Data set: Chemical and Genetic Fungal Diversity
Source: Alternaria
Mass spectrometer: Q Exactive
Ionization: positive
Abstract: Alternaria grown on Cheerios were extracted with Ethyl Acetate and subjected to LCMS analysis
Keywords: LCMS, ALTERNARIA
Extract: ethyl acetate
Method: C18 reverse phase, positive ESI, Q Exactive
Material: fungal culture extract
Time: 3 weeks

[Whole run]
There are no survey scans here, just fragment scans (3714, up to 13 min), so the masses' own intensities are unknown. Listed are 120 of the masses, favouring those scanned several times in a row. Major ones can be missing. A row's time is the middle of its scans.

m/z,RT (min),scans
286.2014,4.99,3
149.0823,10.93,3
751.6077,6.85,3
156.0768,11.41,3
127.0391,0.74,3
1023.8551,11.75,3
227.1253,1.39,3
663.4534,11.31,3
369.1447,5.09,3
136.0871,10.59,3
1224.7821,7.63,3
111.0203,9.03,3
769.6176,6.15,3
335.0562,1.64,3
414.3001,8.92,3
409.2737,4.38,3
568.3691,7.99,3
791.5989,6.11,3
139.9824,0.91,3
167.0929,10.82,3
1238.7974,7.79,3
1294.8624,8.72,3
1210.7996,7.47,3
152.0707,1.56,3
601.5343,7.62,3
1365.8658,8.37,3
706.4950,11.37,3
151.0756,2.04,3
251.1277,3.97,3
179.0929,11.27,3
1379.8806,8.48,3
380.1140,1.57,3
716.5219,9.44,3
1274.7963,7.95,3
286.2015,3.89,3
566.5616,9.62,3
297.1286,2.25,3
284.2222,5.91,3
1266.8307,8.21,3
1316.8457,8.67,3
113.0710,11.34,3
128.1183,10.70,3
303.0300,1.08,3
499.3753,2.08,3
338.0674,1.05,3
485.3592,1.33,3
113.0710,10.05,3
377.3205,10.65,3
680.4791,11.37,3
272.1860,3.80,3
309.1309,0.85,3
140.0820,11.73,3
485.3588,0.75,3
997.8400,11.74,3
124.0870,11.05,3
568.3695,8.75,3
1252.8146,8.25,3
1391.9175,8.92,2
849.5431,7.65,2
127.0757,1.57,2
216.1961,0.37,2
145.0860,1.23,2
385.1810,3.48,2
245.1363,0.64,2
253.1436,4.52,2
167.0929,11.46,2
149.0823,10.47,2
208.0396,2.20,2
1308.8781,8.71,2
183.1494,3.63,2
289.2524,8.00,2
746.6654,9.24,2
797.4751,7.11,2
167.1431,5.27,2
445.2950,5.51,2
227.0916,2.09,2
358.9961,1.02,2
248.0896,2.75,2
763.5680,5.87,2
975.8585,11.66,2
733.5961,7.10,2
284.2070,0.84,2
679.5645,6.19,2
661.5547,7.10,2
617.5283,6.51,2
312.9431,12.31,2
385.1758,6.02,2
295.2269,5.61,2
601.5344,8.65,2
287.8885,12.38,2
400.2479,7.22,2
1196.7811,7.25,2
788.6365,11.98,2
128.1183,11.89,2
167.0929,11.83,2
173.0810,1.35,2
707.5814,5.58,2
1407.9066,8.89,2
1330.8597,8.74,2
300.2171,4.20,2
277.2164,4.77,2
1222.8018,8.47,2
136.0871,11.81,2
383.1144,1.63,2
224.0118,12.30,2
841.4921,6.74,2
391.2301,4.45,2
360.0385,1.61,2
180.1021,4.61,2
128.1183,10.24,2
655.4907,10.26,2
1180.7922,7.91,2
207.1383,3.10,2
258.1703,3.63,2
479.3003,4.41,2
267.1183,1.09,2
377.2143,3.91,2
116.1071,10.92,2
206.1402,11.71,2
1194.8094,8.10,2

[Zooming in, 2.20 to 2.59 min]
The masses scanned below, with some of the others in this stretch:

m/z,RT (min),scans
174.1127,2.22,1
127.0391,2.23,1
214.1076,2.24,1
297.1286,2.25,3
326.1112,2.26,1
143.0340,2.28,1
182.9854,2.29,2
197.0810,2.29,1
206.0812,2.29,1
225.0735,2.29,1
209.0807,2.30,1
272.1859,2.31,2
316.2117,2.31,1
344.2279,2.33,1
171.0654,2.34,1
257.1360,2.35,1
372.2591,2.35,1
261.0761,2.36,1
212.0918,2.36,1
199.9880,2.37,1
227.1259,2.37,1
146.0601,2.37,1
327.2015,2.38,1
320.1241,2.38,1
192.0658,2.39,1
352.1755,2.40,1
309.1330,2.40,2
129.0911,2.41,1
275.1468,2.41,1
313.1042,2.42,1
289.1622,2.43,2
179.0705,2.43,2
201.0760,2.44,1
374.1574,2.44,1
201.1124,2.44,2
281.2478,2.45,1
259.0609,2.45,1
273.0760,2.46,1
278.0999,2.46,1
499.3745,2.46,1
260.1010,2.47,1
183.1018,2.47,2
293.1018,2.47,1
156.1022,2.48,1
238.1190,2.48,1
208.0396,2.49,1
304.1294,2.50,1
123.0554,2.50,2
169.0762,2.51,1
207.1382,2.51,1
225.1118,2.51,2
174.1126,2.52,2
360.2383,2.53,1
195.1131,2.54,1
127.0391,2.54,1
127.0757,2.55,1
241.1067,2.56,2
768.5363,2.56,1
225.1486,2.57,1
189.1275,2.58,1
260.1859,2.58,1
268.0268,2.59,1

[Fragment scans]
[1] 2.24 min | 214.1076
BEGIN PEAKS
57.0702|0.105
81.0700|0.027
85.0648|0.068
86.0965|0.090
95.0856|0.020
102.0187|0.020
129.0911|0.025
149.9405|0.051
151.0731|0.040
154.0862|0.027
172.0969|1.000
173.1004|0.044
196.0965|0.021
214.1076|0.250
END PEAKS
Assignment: Ion formula C10H16NO4+; adduct and structure open. Confidence 1.00.
Peak formulas, by exact mass:
214.1076 precursor
172.0969 C8H14NO3+ loss of C2H2O
86.0965 C5H12N+ loss of C5H4O4
85.0648 C5H9O+ loss of C5H7NO3
57.0702 C4H9+ loss of C6H7NO4

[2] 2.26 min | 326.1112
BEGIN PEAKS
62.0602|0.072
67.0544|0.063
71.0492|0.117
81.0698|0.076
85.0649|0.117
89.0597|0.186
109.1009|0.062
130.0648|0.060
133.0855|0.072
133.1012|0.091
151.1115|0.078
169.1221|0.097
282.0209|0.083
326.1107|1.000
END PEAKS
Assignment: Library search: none. No confident formula. Fragments with one fitting formula: 151.1115 C10H15O+, 130.0648 C9H8N+, 109.1009 C8H13+, 89.0597 C4H9O2+, 85.0649 C5H9O+, 81.0698 C6H9+, 71.0492 C4H7O+, 67.0544 C5H7+, 62.0602 C2H8NO+.

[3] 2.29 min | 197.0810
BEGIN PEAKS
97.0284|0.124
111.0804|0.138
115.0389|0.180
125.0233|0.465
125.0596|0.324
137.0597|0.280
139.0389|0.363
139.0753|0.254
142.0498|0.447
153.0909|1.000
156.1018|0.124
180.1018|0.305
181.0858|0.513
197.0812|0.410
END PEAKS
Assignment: Ion formula C10H13O4+; adduct and structure open. Confidence 0.99.
Peak formulas, by exact mass:
197.0812 precursor
153.0909 C9H13O2+ loss of CO2
139.0753 C8H11O2+ loss of C2H2O2
139.0389 C7H7O3+ loss of C3H6O
137.0597 C8H9O2+ loss of C2H4O2
125.0596 C7H9O2+ loss of C3H4O2
125.0233 C6H5O3+ loss of C4H8O
115.0389 C5H7O3+ loss of C5H6O
111.0804 C7H11O+ loss of C3H2O3
97.0284 C5H5O2+ loss of C5H8O2

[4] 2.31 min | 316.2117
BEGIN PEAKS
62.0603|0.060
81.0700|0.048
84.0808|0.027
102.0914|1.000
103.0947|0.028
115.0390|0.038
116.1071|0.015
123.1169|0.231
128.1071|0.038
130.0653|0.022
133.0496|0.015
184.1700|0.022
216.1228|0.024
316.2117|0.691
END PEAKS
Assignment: C16H30NO5+; most likely C16H29NO5 as [M+H]+. No structure assigned. Confidence 0.91. Likely class: Fatty Acyls.
Possible structures for C16H29NO5 [M+H]+ (probability):
COC(=O)CCC(=O)OCCN1C(C)(C)CC(O)CC1(C)C 0.11
CC1(C)CC(OC(=O)CCCC(=O)O)CC(C)(C)N1CCO (in silico) 0.03
COC(=O)CCC(=O)OC1CC(C)(C)N(CCO)C(C)(C)C1 (in silico) 0.03
none of these 0.83
Peak formulas, by exact mass:
316.2117 precursor
102.0914 C5H12NO+
81.0700 C6H9+
62.0603 C2H8NO+

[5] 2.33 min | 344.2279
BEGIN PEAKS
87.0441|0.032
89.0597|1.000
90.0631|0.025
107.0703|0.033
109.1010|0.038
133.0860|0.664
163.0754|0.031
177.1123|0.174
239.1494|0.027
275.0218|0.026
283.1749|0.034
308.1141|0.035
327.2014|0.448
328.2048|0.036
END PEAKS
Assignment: [M+NH4]+ of C14H30O8: heptaethylene glycol, OCCOCCOCCOCCOCCOCCOCCO. Confidence 0.96. Likely class: Organooxygen compounds.
Possible structures for C14H30O8 [M+NH4]+ (probability):
heptaethylene glycol, OCCOCCOCCOCCOCCOCCOCCO 0.96
none of these 0.04
Peak formulas, by exact mass:
327.2014 C14H31O8+ loss of NH3
177.1123 C8H17O4+ (*CCOCCOCCOCCO)
89.0597 C4H9O2+ (*CCOCCO)

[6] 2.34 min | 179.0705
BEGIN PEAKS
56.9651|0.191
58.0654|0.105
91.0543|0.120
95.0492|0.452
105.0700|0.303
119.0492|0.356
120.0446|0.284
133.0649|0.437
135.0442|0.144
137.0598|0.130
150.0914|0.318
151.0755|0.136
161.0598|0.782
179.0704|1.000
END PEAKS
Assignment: C10H11O3+; most likely C10H10O3 as [M+H]+. No structure assigned. Confidence 0.88.
Peak formulas, by exact mass:
179.0704 precursor
161.0598 C10H9O2+ loss of H2O
151.0755 C9H11O2+ loss of CO
137.0598 C8H9O2+ loss of C2H2O
135.0442 C8H7O2+ loss of C2H4O
133.0649 C9H9O+ loss of CH2O2
119.0492 C8H7O+ loss of C2H4O2
105.0700 C8H9+ loss of C2H2O3
95.0492 C6H7O+ loss of C4H4O2
91.0543 C7H7+ loss of C3H4O3

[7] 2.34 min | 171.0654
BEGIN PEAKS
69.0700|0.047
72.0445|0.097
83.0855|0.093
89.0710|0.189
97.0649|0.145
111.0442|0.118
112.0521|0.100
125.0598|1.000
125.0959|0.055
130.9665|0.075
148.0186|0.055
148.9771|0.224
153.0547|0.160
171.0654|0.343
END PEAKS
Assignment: C8H11O4+; most likely C8H10O4 as [M+H]+. No structure assigned. Confidence 0.98.
Possible structures for C8H10O4 [M+H]+ (probability):
Penicillic acid, C=C(C)C(=O)C(=CC(=O)O)OC 0.15
5-hydroxy-4-methoxy-5-prop-1-en-2-ylfuran-2-one, C=C(C)C1(O)OC(=O)C=C1OC 0.06
none of these 0.79
Peak formulas, by exact mass:
171.0654 precursor
153.0547 C8H9O3+ loss of H2O
125.0598 C7H9O2+ loss of CH2O2
111.0442 C6H7O2+ loss of C2H4O2
97.0649 C6H9O+ loss of C2H2O3
83.0855 C6H11+ loss of C2O4
69.0700 C5H9+ loss of C3H2O4

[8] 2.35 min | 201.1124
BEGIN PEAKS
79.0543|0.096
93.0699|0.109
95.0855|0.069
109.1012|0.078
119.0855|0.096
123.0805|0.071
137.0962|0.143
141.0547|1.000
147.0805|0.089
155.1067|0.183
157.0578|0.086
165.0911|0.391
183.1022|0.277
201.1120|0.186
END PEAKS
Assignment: C10H17O4+; most likely C10H16O4 as [M+H]+. No structure assigned. Confidence 0.91.
Peak formulas, by exact mass:
201.1120 precursor
183.1022 C10H15O3+ loss of H2O
165.0911 C10H13O2+ loss of 2 H2O
155.1067 C9H15O2+ loss of CH2O2
147.0805 C10H11O+ loss of 3 H2O
141.0547 C7H9O3+ loss of C3H8O
137.0962 C9H13O+ loss of CH2O2 + H2O
123.0805 C8H11O+ loss of C2H6O3
119.0855 C9H11+
109.1012 C8H13+ loss of C2H4O4
95.0855 C7H11+ loss of C3H6O4
93.0699 C7H9+ loss of C3H8O4
79.0543 C6H7+ loss of C4H10O4

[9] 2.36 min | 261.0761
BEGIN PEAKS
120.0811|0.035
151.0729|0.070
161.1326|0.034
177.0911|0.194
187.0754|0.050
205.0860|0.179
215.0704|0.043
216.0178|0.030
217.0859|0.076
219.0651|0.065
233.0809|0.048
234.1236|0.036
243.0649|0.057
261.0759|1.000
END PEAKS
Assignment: Ion C14H13O5+; neutral C14H12O5, RDBE 9; structure open.
Peak formulas, by exact mass:
261.0759 precursor
243.0649 C14H11O4+ loss of H2O
233.0809 C13H13O4+ loss of CO
219.0651 C12H11O4+ loss of C2H2O
217.0859 C13H13O3+ loss of CO2
215.0704 C13H11O3+ loss of CH2O2
205.0860 C12H13O3+ loss of C2O2
187.0754 C12H11O2+ loss of C2H2O3
177.0911 C11H13O2+ loss of C3O3

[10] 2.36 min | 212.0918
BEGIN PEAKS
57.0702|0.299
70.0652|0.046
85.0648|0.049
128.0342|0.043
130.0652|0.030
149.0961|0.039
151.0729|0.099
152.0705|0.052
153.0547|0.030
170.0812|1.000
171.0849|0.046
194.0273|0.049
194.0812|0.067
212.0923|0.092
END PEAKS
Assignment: Ion formula C10H14NO4+; adduct and structure open. Confidence 0.99.
Peak formulas, by exact mass:
212.0923 precursor
194.0812 C10H12NO3+ loss of H2O
170.0812 C8H12NO3+ loss of C2H2O
152.0705 C8H10NO2+ loss of C2H4O2
128.0342 C5H6NO3+ loss of C5H8O
85.0648 C5H9O+ loss of C5H5NO3
70.0652 C4H8N+ loss of C6H6O4
57.0702 C4H9+ loss of C6H5NO4

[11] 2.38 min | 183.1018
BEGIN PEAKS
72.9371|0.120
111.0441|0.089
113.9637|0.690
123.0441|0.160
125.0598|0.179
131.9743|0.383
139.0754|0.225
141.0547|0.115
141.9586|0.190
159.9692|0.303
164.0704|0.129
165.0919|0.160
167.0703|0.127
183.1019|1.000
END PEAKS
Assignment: C10H15O3+; most likely C10H14O3 as [M+H]+. No structure assigned.

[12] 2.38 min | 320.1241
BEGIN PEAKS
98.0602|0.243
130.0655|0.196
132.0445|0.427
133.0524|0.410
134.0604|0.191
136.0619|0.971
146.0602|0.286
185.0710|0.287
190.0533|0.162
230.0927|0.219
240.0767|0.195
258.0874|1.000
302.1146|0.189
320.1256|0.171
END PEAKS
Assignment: C15H18N3O5+; most likely C15H17N3O5 as [M+H]+. No structure assigned. Confidence 0.76.
Peak formulas, by exact mass:
320.1256 precursor
302.1146 C15H16N3O4+ loss of H2O
258.0874 C13H12N3O3+ loss of C2H6O2
240.0767 C13H10N3O2+
230.0927 C12H12N3O2+ loss of C3H6O3
185.0710 C11H9N2O+ loss of C4H9NO4
146.0602 C9H8NO+ loss of C6H10N2O4
134.0604 C8H8NO+ loss of C7H10N2O4
133.0524 C8H7NO+•
132.0445 C8H6NO+ loss of C7H12N2O4
130.0655 C9H8N+ loss of C6H10N2O5
98.0602 C5H8NO+

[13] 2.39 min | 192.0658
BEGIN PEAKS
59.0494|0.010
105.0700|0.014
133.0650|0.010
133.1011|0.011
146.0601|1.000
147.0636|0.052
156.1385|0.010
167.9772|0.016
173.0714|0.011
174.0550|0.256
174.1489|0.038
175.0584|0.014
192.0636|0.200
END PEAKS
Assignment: [M+H]+ of C10H9NO3, probably (2-oxo-2,3-dihydro-1H-indol-3-yl)acetic acid, O=C(O)CC1C(O)=Nc2ccccc21. Confidence 0.78. Likely class: Indoles and derivatives.
Possible structures for C10H9NO3 [M+H]+ (probability):
(2-oxo-2,3-dihydro-1H-indol-3-yl)acetic acid, O=C(O)CC1C(O)=Nc2ccccc21 0.78
4-hydroxy-1,2-dihydroquinoline-2-carboxylic acid, O=C(O)C1C=C(O)c2ccccc2N1 0.03
none of these 0.19
Peak formulas, by exact mass:
192.0636 precursor
174.0550 C10H8NO2+ loss of H2O
146.0601 C9H8NO+ loss of CH2O2

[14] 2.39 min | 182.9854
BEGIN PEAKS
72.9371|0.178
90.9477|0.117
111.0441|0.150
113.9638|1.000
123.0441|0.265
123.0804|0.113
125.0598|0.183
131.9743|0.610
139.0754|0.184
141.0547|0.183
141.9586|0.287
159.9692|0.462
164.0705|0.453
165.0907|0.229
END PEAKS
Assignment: Likely iron adduct ion: FeC5H7N2O2+. This scan alone may not settle the call. Confidence 0.92.

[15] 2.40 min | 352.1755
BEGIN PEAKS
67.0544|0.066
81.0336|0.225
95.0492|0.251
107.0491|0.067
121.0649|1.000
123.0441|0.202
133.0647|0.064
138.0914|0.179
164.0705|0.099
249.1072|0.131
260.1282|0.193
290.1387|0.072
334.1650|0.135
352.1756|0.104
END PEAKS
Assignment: C18H26NO6+; most likely C18H25NO6 as [M+H]+. No structure assigned. Confidence 0.92.
Possible structures for C18H25NO6 [M+H]+ (probability):
CC(O)C(O)C(O)C(O)C=CC=CC(=O)NCCc1ccc(O)cc1 (in silico) 0.21
none of these 0.79
Peak formulas, by exact mass:
352.1756 precursor
334.1650 C18H24NO5+ loss of H2O
290.1387 C16H20NO4+ loss of C2H6O2
260.1282 C15H18NO3+ loss of C3H8O3
164.0705 C9H10NO2+ loss of C9H16O4
138.0914 C8H12NO+
133.0647 C9H9O+
123.0441 C7H7O2+
121.0649 C8H9O+
107.0491 C7H7O+
95.0492 C6H7O+
81.0336 C5H5O+
67.0544 C5H7+

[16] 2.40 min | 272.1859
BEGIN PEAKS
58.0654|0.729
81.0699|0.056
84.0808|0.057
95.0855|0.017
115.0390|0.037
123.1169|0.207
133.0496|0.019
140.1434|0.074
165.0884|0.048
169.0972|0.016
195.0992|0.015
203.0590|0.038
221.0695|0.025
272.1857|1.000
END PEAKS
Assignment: C14H26NO4+; most likely C14H25NO4 as [M+H]+. No structure assigned. Confidence 0.96. Likely class: Fatty Acyls.
Possible structures for C14H25NO4 [M+H]+ (probability):
COC(=O)CCC(=O)OC1CC(C)(C)NC(C)(C)C1 0.25
CC1(C)CC(OC(=O)CCCC(=O)O)CC(C)(C)N1 0.23
CC(CC(=O)OC1CC(C)(C)NC(C)(C)C1)C(=O)O 0.04
none of these 0.48
Peak formulas, by exact mass:
272.1857 precursor
140.1434 C9H18N+ loss of C5H8O4
115.0390 C5H7O3+ loss of C9H19NO
84.0808 C5H10N+ loss of C9H16O4
81.0699 C6H9+ loss of C8H17NO4
58.0654 C3H8N+

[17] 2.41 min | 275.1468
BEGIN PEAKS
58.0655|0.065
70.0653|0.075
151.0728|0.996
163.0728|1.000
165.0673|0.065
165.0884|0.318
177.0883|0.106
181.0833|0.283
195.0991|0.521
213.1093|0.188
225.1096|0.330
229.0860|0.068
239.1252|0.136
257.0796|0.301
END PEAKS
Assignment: Ion formula probably C9H19N6O4+. Confidence 0.61.
Possible structures for C9H18N6O4 [M+H]+ (probability):
COCN(CO)c1nc(N)nc(N(CO)COC)n1 (in silico) 0.09
COCN(COC)c1nc(N)nc(N(CO)CO)n1 0.07
COCNc1nc(NCOC)nc(N(CO)CO)n1 0.04
none of these 0.80
Peak formulas, by exact mass:
239.1252 C9H15N6O2+ loss of 2 H2O
225.1096 C8H13N6O2+
213.1093 C7H13N6O2+ loss of C2H6O2
195.0991 C7H11N6O+
181.0833 C6H9N6O+
177.0883 C7H9N6+
165.0884 C6H9N6+
163.0728 C6H7N6+
70.0653 C4H8N+
58.0655 C3H8N+

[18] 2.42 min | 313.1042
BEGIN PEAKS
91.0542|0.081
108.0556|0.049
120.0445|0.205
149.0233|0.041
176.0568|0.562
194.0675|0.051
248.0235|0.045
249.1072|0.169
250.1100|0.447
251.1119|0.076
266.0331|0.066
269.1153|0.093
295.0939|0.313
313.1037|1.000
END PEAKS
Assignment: [M+H]+ of C14H12N6O3, probably Pteroic acid, Nc1nc(O)c2nc(CNc3ccc(C(=O)O)cc3)cnc2n1. Confidence 0.86.
Possible structures for C14H12N6O3 [M+H]+ (probability):
Pteroic acid, Nc1nc(O)c2nc(CNc3ccc(C(=O)O)cc3)cnc2n1 0.86
none of these 0.14
Peak formulas, by exact mass:
313.1037 precursor
295.0939 C14H11N6O2+ loss of H2O
269.1153 C13H13N6O+ loss of CO2
194.0675 C7H8N5O2+ loss of C7H5NO
176.0568 C7H6N5O+ (*Cc1cnc2nc(N)nc(O)c2n1)
149.0233 C8H5O3+ loss of C6H8N6
120.0445 C7H6NO+ loss of C7H7N5O2
108.0556 C5H6N3+
91.0542 C7H7+

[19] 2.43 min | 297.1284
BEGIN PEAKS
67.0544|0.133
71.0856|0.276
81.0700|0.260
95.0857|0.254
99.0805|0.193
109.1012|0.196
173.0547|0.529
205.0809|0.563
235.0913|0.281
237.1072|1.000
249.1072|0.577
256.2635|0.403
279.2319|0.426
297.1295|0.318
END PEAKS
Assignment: Ion formula probably C9H18N6NaO4+. Confidence 0.55.
Possible structures for C9H18N6O4 [M+Na]+ (probability):
COCNc1nc(NCOC)nc(N(CO)CO)n1 0.08
COCN(COC)c1nc(N)nc(N(CO)CO)n1 0.07
COCN(CO)c1nc(N)nc(N(CO)COC)n1 (in silico) 0.07
none of these 0.78
Peak formulas, by exact mass:
297.1295 precursor
249.1072 C8H14N6NaO2+ loss of CH4O2
237.1072 C7H14N6NaO2+ loss of C2H4O2
235.0913 C7H12N6NaO2+ loss of C2H6O2
205.0809 C6H10N6NaO+ loss of C3H8O3
71.0856 C5H11+
67.0544 C5H7+

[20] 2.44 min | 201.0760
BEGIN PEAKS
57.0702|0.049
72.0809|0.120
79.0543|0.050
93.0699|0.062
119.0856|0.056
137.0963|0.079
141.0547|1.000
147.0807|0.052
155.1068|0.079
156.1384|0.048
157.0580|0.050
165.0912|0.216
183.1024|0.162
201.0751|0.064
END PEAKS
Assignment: Ion formula probably C9H13O5+. Confidence 0.60.
Peak formulas, by exact mass:
201.0751 precursor
141.0547 C7H9O3+ loss of C2H4O2
93.0699 C7H9+ loss of C2H4O5
79.0543 C6H7+ loss of C3H6O5
57.0702 C4H9+ loss of C5H4O5

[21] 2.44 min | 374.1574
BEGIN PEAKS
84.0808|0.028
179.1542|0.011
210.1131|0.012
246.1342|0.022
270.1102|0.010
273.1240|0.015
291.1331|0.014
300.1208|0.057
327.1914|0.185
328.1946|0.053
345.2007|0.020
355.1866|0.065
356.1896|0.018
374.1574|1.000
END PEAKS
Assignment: Comes out with scan 15, and together they fit one molecule, C18H25NO6, as [M+H]+ there and [M+Na]+ here. The ion is then C18H25NNaO6+.

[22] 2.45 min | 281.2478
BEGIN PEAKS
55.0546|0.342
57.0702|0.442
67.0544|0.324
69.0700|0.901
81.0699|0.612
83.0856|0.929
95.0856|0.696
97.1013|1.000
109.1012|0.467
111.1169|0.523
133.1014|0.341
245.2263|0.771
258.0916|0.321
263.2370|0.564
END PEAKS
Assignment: Ion formula C18H33O2+; adduct and structure open. Confidence 1.00. Likely class: Fatty Acyls.
Peak formulas, by exact mass:
263.2370 C18H31O+ loss of H2O
245.2263 C18H29+ loss of 2 H2O
111.1169 C8H15+ loss of C10H18O2
109.1012 C8H13+ loss of C10H20O2
97.1013 C7H13+ loss of C11H20O2
95.0856 C7H11+ loss of C11H22O2
83.0856 C6H11+ loss of C12H22O2
81.0699 C6H9+
69.0700 C5H9+
67.0544 C5H7+
57.0702 C4H9+
55.0546 C4H7+

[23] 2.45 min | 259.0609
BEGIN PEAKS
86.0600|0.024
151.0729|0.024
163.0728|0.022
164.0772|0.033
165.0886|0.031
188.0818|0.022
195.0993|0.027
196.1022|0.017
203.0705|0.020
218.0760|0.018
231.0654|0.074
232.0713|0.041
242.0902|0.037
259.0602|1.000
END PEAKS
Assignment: Ion formula C14H11O5+; adduct and structure open. This scan alone may not settle the call.

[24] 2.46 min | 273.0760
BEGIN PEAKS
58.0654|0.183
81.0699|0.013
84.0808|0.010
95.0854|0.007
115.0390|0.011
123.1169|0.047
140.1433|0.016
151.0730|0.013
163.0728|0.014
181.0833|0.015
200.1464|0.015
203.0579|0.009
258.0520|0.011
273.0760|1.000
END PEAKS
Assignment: Ion formula probably C15H13O5+.

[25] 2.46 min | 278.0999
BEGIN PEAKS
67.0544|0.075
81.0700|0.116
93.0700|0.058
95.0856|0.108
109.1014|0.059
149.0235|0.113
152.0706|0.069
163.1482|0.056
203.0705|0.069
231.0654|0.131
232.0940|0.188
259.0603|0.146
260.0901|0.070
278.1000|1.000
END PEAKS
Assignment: Ion formula probably C12H17NNaO5+. This scan alone may not settle the call. Confidence 0.79.
Peak formulas, by exact mass:
278.1000 precursor
260.0901 C12H15NNaO4+ loss of H2O
232.0940 C11H15NNaO3+ loss of CH2O2
203.0705 C12H11O3+
152.0706 C8H10NO2+ loss of C4H7NaO3
149.0235 C8H5O3+
109.1014 C8H13+ loss of C4H4NNaO5
95.0856 C7H11+ loss of C5H6NNaO5
93.0700 C7H9+ loss of C5H8NNaO5
81.0700 C6H9+ loss of C6H8NNaO5
67.0544 C5H7+

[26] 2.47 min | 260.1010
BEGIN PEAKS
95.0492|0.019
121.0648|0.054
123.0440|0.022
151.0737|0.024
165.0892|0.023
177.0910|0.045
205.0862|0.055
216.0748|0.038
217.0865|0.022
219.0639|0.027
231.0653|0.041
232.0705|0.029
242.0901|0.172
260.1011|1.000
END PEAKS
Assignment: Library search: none. No confident formula. Losses from the precursor: H2O to 242.0901, C2H4 to 232.0705. Fragments with one fitting formula: 123.0440 C7H7O2+, 121.0648 C8H9O+, 95.0492 C6H7O+.

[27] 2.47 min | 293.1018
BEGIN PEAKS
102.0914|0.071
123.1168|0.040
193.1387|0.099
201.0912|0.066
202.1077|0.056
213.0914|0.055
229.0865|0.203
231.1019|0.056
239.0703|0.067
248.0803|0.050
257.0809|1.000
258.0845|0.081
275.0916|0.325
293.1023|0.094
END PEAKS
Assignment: C15H16O6, [M+H]+: Altenuene or an isomer (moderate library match). COc1cc(O)c2c(c1)C1=CC(O)C(O)CC1(C)OC2=O. Compound class: Benzopyrans.
Peak formulas, by exact mass:
293.1023 precursor
275.0916 C15H15O5+ loss of H2O
257.0809 C15H13O4+ loss of 2 H2O
239.0703 C15H11O3+ loss of 3 H2O
231.1019 C14H15O3+ loss of CH2O3
229.0865 C14H13O3+ loss of CH2O2 + H2O
213.0914 C14H13O2+ loss of CH4O4
201.0912 C13H13O2+ loss of C2H4O4

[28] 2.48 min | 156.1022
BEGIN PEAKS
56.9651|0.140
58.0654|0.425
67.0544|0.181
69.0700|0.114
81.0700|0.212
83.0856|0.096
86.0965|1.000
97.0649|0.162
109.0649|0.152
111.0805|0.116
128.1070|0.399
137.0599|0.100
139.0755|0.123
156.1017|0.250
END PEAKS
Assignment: [M+H]+ of C8H13NO2; a weak lead is Bemegride, CCC1(C)CC(=O)NC(=O)C1 or something close to it. Confidence 0.54.
Possible structures for C8H13NO2 [M+H]+ (probability):
Bemegride, CCC1(C)CC(=O)NC(=O)C1 0.34
3,3-diethylpyrrolidine-2,5-dione, CCC1(CC)CC(=O)NC1=O 0.05
none of these 0.61
Peak formulas, by exact mass:
156.1017 precursor
139.0755 C8H11O2+ loss of NH3
128.1070 C7H14NO+ loss of CO
111.0805 C7H11O+ loss of CH3NO
109.0649 C7H9O+ loss of CH5NO
97.0649 C6H9O+ loss of C2H5NO
86.0965 C5H12N+ loss of C3H2O2
83.0856 C6H11+ loss of C2H3NO2
81.0700 C6H9+ loss of C2H5NO2
69.0700 C5H9+ loss of C3H5NO2
67.0544 C5H7+ loss of C3H7NO2
58.0654 C3H8N+ loss of C5H6O2

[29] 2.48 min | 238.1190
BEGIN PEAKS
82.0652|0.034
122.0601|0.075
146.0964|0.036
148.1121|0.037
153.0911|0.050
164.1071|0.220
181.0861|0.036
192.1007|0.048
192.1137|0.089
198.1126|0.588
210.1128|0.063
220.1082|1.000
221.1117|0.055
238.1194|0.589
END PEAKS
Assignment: Ion formula probably C11H16N3O3+. Confidence 0.51.
Peak formulas, by exact mass:
238.1194 precursor
220.1082 C11H14N3O2+ loss of H2O
198.1126 C10H16NO3+ loss of CN2
192.1137 C10H14N3O+ loss of CH2O2
164.1071 C10H14NO+ loss of CH2N2O2
153.0911 C9H13O2+ loss of C2H3N3O
122.0601 C7H8NO+ loss of C4H8N2O2

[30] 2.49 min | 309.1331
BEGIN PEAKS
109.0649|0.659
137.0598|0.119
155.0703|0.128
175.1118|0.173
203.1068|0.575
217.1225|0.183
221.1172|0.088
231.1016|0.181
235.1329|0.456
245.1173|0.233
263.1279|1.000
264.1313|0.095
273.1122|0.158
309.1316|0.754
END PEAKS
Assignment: C16H21O6+; most likely C16H20O6 as [M+H]+. No structure assigned. Confidence 0.76.
Peak formulas, by exact mass:
309.1316 precursor
273.1122 C16H17O4+ loss of 2 H2O
263.1279 C15H19O4+ loss of CH2O2
245.1173 C15H17O3+ loss of CH2O2 + H2O
235.1329 C14H19O3+ loss of C2H2O3
231.1016 C14H15O3+ loss of C2H6O3
221.1172 C13H17O3+ loss of C3H4O3
217.1225 C14H17O2+ loss of C2H4O4
203.1068 C13H15O2+ loss of C3H6O4
175.1118 C12H15O+ loss of C4H6O5
155.0703 C8H11O3+ loss of C8H10O3
137.0598 C8H9O2+ loss of C8H12O4
109.0649 C7H9O+

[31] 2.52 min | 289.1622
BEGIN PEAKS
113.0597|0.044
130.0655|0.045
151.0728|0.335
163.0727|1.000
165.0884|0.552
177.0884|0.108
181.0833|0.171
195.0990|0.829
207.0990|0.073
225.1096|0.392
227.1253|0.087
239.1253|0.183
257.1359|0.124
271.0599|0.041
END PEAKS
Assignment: Ion formula probably C10H21N6O4+. Confidence 0.81. Likely class: Organooxygen compounds.
Peak formulas, by exact mass:
257.1359 C9H17N6O3+ loss of CH4O
239.1253 C9H15N6O2+
227.1253 C8H15N6O2+ loss of C2H6O2
225.1096 C8H13N6O2+
207.0990 C8H11N6O+
195.0990 C7H11N6O+
177.0884 C7H9N6+
113.0597 C6H9O2+ loss of C4H12N6O2

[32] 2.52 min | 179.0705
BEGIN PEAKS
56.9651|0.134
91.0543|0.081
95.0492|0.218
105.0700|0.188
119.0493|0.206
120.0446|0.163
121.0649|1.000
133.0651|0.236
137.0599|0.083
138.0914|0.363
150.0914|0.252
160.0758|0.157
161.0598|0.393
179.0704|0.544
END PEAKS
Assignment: C10H11O3+; most likely C10H10O3 as [M+H]+. No structure assigned. Confidence 0.93.
Peak formulas, by exact mass:
179.0704 precursor
161.0598 C10H9O2+ loss of H2O
137.0599 C8H9O2+ loss of C2H2O
133.0651 C9H9O+ loss of CH2O2
121.0649 C8H9O+ loss of C2H2O2
119.0493 C8H7O+ loss of C2H4O2
105.0700 C8H9+ loss of C2H2O3
95.0492 C6H7O+ loss of C4H4O2
91.0543 C7H7+ loss of C3H4O3

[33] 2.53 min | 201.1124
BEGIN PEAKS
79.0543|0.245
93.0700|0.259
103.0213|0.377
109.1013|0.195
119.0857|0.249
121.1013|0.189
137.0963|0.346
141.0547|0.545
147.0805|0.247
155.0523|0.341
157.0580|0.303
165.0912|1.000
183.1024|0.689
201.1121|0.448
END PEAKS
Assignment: C10H17O4+; most likely C10H16O4 as [M+H]+. No structure assigned. Confidence 0.86.
Peak formulas, by exact mass:
201.1121 precursor
183.1024 C10H15O3+ loss of H2O
165.0912 C10H13O2+ loss of 2 H2O
147.0805 C10H11O+ loss of 3 H2O
141.0547 C7H9O3+ loss of C3H8O
137.0963 C9H13O+ loss of CH2O2 + H2O
119.0857 C9H11+
109.1013 C8H13+ loss of C2H4O4
93.0700 C7H9+ loss of C3H8O4
79.0543 C6H7+ loss of C4H10O4

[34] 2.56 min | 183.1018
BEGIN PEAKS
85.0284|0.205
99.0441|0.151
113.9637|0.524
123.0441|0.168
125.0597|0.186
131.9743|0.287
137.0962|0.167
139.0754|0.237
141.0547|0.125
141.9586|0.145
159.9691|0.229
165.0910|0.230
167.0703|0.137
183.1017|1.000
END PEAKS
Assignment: C10H15O3+; most likely C10H14O3 as [M+H]+. No structure assigned. Confidence 0.79.
Possible structures for C10H14O3 [M+H]+ (probability):
Ramulosin, CC1CC2CCCC(O)=C2C(=O)O1 0.10
none of these 0.90
Peak formulas, by exact mass:
183.1017 precursor
167.0703 C9H11O3+ loss of CH4
165.0910 C10H13O2+ loss of H2O
141.0547 C7H9O3+ loss of C3H6
139.0754 C8H11O2+ loss of C2H4O
137.0962 C9H13O+ loss of CH2O2
125.0597 C7H9O2+ loss of C3H6O
123.0441 C7H7O2+ loss of C3H8O
99.0441 C5H7O2+ loss of C5H8O
85.0284 C4H5O2+ loss of C6H10O

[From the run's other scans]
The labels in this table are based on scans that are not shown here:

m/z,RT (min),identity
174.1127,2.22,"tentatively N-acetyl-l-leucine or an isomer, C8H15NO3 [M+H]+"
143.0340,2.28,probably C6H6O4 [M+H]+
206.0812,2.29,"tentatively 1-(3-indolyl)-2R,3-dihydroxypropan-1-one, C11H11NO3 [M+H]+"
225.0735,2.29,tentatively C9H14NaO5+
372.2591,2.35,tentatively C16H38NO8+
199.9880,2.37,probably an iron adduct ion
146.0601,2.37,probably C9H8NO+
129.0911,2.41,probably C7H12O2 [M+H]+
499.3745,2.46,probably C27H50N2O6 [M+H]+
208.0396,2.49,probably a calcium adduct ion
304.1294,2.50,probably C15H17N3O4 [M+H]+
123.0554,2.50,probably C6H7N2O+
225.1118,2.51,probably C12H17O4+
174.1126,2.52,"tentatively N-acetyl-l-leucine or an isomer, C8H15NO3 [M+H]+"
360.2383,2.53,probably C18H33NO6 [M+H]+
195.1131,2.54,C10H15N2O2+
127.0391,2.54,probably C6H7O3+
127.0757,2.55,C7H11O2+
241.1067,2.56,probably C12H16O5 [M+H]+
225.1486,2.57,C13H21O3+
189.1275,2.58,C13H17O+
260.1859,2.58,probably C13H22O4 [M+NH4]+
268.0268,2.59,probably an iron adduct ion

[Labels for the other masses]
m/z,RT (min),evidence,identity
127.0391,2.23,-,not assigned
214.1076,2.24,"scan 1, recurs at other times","C10H16NO4+ (perhaps background, or a peak's tail)"
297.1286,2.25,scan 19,tentatively C9H18N6NaO4+
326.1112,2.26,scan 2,not assigned
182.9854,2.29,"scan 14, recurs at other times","probably an iron adduct ion (perhaps background, or a peak's tail)"
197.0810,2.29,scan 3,C10H13O4+
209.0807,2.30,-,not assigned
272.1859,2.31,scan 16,probably C14H25NO4 [M+H]+
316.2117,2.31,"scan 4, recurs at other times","probably C16H29NO5 [M+H]+ (perhaps background, or a peak's tail)"
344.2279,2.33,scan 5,"heptaethylene glycol, C14H30O8 [M+NH4]+, usually a lab contaminant"
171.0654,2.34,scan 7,probably C8H10O4 [M+H]+
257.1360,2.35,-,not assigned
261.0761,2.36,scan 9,C14H13O5+
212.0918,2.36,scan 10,C10H14NO4+
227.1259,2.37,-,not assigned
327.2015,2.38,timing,"probably [M+H]+ of the molecule that gives 344.2279 (heptaethylene glycol), usually a lab contaminant"
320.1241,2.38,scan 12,probably C15H17N3O5 [M+H]+
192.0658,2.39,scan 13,"likely (2-oxo-2,3-dihydro-1H-indol-3-yl)acetic acid, C10H9NO3 [M+H]+"
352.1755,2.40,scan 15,probably C18H25NO6 [M+H]+
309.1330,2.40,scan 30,probably C16H20O6 [M+H]+
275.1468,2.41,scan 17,tentatively C9H19N6O4+
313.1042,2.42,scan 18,"likely Pteroic acid, C14H12N6O3 [M+H]+"
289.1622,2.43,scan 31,tentatively C10H21N6O4+
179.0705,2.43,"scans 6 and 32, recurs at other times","probably C10H10O3 [M+H]+ (perhaps background, or a peak's tail)"
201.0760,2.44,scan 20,tentatively C9H13O5+
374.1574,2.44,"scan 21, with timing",probably [M+Na]+ of the molecule that gives 352.1755 (C18H25NO6)
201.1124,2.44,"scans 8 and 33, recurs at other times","probably C10H16O4 [M+H]+ (perhaps background, or a peak's tail)"
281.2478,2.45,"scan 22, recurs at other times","C18H33O2+ (perhaps background, or a peak's tail)"
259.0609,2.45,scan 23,probably C14H11O5+
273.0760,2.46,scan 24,tentatively C15H13O5+
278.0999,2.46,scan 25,tentatively C12H17NNaO5+
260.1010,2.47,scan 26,not assigned
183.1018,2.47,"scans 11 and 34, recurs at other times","probably C10H14O3 [M+H]+ (perhaps background, or a peak's tail)"
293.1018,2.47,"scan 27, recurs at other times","tentatively Altenuene or an isomer, C15H16O6 [M+H]+ (perhaps background, or a peak's tail)"
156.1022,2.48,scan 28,"tentatively Bemegride or an isomer, C8H13NO2 [M+H]+"
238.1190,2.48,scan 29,tentatively C11H16N3O3+
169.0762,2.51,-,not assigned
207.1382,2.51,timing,probably [M+H-2H2O]+ of the molecule that gives 260.1859 (C13H22O4)
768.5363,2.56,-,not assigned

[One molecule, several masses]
- At 2.33 min, 2 masses probably come from one molecule, heptaethylene glycol (C14H30O8), usually a lab contaminant: 344.2279 [M+NH4]+ and 327.2015 [M+H]+.
- At 2.40 min, 2 masses probably come from one molecule, C18H25NO6: 352.1755 [M+H]+ and 374.1574 [M+Na]+.
- At 2.58 min, 2 masses probably come from one molecule, C13H22O4: 260.1859 [M+NH4]+ and 207.1382 [M+H-2H2O]+.